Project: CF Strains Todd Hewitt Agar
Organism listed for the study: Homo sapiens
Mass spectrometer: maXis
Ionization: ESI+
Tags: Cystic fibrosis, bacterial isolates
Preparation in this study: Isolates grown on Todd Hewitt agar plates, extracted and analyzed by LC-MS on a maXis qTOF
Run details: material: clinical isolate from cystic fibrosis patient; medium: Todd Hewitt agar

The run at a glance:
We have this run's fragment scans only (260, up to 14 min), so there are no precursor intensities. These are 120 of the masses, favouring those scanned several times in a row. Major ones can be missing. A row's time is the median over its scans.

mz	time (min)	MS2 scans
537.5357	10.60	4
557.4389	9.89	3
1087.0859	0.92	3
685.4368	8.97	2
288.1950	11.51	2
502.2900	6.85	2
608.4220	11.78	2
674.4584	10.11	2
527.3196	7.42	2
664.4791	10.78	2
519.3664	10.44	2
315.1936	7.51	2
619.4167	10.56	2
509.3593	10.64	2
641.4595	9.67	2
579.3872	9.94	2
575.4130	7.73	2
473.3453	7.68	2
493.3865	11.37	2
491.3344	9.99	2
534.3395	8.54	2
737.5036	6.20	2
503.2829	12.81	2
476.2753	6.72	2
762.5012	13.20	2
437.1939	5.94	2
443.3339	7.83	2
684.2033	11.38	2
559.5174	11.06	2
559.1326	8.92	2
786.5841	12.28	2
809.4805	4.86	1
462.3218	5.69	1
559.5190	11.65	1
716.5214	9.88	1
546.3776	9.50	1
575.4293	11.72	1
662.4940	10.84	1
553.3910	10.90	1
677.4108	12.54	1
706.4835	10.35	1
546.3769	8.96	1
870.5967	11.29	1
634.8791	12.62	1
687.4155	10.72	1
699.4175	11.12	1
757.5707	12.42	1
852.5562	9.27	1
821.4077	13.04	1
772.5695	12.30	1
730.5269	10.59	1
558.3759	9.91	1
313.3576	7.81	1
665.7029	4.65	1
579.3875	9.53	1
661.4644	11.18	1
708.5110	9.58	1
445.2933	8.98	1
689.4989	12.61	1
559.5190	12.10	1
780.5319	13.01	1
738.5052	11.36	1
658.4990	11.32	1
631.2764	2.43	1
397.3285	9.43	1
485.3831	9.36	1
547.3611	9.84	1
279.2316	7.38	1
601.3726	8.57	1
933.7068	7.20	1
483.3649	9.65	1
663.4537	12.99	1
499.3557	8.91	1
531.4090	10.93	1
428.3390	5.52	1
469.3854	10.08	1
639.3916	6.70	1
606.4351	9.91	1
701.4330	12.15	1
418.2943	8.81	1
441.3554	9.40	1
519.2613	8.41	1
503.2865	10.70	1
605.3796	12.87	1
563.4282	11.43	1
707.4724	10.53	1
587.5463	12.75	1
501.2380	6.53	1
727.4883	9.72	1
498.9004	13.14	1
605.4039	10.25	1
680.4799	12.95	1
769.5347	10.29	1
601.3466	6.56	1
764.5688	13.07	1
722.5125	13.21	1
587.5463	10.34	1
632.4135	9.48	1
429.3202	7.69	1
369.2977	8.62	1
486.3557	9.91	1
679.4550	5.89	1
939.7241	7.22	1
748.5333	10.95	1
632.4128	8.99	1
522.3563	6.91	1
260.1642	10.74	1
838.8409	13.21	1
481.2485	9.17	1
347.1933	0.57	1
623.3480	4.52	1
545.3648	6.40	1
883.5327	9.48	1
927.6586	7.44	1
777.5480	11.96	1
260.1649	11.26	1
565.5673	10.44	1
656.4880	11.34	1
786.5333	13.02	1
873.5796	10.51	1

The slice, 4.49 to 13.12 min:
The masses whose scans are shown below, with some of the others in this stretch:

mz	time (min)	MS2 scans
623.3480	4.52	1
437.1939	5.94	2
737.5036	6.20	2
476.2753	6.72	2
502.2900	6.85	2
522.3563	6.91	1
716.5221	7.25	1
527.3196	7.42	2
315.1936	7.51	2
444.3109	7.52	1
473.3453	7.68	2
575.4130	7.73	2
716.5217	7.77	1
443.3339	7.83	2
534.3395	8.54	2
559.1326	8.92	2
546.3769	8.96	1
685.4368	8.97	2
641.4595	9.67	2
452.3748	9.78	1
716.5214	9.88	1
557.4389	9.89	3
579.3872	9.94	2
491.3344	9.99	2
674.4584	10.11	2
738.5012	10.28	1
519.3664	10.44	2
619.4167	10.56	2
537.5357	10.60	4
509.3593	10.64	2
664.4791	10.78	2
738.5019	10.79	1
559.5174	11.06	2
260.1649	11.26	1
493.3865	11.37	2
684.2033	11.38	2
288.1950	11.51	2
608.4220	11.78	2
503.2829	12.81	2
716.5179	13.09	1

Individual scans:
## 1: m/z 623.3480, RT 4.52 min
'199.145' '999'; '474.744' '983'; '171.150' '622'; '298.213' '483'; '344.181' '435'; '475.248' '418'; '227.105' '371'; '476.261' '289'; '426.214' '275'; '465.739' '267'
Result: Low-mass fragments fit 171.150 C9H19N2O+.

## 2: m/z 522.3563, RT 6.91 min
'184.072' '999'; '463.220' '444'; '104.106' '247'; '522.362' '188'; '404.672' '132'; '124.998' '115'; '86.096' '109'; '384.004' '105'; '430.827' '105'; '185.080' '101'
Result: Peaks explained: 185.080 C9H13O4+, 184.072 C5H15NO4P+, 104.106 C5H14NO+, 86.096 C5H12N+. Level 3: LPC 18:1 | C26H52NO7P | [M+H]+.

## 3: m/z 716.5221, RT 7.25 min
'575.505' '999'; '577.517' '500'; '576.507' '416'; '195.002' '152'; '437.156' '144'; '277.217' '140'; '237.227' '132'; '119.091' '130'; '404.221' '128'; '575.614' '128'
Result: [M+H]+ of PE 34:2, C39H74NO8P (rule-based lipid annotation).

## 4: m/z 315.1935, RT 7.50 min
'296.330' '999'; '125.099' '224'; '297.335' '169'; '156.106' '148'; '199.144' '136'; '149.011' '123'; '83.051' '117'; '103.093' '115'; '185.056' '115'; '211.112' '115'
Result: Composition C18H28NaO3+; not identified further. This ion alone may not settle the call. Some main peaks are unassigned, so the spectrum may be mixed.

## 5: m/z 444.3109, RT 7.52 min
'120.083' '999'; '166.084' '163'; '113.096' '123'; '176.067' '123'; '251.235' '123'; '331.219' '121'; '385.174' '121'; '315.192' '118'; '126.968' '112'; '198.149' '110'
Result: Best ion formula, uncertain: C27H42NO4+. Some main peaks are unassigned, so the spectrum may be mixed.

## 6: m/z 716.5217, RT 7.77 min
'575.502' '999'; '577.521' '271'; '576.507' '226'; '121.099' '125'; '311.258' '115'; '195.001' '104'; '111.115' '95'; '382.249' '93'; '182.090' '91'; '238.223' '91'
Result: Fragments are those of a phosphatidylethanolamine. Mass fits PE 34:2, C39H74NO8P, as [M+H]+.

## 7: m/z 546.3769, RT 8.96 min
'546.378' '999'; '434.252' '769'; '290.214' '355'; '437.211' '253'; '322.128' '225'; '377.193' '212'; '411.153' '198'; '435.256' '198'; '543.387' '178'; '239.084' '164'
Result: Not annotated.

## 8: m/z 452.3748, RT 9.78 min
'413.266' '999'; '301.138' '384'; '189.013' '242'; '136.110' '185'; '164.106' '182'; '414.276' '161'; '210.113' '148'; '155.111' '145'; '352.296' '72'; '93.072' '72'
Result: Unknown.

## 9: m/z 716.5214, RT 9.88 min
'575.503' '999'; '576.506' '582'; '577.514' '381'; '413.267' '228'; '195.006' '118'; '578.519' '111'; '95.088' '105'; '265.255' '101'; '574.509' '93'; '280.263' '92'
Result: Assigned ions: 576.506 C33H71NO4P+, 575.503 C37H67O4+. Level 3: PE 34:2 | C39H74NO8P | [M+H]+.

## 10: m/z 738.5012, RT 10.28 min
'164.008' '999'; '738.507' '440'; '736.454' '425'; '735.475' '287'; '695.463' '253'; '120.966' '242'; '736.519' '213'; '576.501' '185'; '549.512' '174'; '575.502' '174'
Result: Best ion formula, uncertain: C39H74NNaO8P+. This scan alone may not settle the call.

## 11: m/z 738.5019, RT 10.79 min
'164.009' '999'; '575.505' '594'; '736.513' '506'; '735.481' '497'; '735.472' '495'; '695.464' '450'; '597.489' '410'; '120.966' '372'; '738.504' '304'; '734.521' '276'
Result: Tentatively the lipid PE 34:2 (C39H74NO8P, [M+Na]+). This ion alone may not settle the call. Estimated probability 0.55.

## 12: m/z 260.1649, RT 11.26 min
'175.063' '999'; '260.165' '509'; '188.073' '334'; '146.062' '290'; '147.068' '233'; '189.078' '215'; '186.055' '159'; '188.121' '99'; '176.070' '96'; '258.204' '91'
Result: Ion C16H22NO2+, likely [M+H]+ of C16H21NO2; structure open. Estimated probability 0.98. Likely class: Quinolines and derivatives.
Ranked candidates for C16H21NO2 [M+H]+: 31% 2-heptyl-3-hydroxy-4(1H)-Quinolone, CCCCCCCc1nc2ccccc2c(O)c1O; 69% none of these

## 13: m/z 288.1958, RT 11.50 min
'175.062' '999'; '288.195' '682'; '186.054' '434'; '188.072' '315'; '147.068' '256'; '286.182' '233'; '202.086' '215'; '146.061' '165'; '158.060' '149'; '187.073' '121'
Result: Assigned product ions: 202.086 C12H12NO2+, 187.073 C12H11O2+, 158.060 C10H8NO+. Composition C18H26NO2+; not identified further. Estimated probability 0.98.

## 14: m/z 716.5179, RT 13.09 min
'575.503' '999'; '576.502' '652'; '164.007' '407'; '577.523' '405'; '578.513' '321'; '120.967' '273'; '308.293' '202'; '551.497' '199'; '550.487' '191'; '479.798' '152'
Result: Ion C39H75NO8P+, likely [M+H]+ of C39H74NO8P; structure open. This scan alone may not settle the call. Estimated probability 0.83.

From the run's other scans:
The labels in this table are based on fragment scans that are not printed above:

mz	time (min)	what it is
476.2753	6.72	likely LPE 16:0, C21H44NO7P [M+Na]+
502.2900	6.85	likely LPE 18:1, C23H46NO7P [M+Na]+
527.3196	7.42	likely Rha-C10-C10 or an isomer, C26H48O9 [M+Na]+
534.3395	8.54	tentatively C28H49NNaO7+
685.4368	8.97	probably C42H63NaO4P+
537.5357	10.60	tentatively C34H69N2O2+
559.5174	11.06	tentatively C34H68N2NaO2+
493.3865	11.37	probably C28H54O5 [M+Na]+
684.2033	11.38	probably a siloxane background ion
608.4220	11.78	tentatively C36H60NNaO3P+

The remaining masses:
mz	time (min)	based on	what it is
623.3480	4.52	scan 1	not assigned
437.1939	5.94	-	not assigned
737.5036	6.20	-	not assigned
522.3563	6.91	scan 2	LPC 18:1, C26H52NO7P [M+H]+
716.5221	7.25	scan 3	PE 34:2, C39H74NO8P [M+H]+
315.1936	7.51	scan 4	probably C18H28NaO3+ (the spectrum may be mixed)
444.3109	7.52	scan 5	tentatively C27H42NO4+ (the spectrum may be mixed)
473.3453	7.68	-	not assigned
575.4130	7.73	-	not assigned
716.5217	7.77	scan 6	PE 34:2, C39H74NO8P [M+H]+
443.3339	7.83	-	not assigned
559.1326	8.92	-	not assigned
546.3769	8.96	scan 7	not assigned
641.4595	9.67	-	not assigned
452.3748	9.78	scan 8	not assigned
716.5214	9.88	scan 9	PE 34:2, C39H74NO8P [M+H]+
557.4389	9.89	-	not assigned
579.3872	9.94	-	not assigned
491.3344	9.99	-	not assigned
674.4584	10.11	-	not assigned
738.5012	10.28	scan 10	tentatively C39H74NNaO8P+
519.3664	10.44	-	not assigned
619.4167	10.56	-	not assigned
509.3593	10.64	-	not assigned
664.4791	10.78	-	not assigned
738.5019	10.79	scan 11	tentatively PE 34:2, C39H74NO8P [M+Na]+
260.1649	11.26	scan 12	probably C16H21NO2 [M+H]+
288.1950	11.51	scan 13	C18H26NO2+
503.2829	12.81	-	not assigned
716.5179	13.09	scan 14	probably C39H74NO8P [M+H]+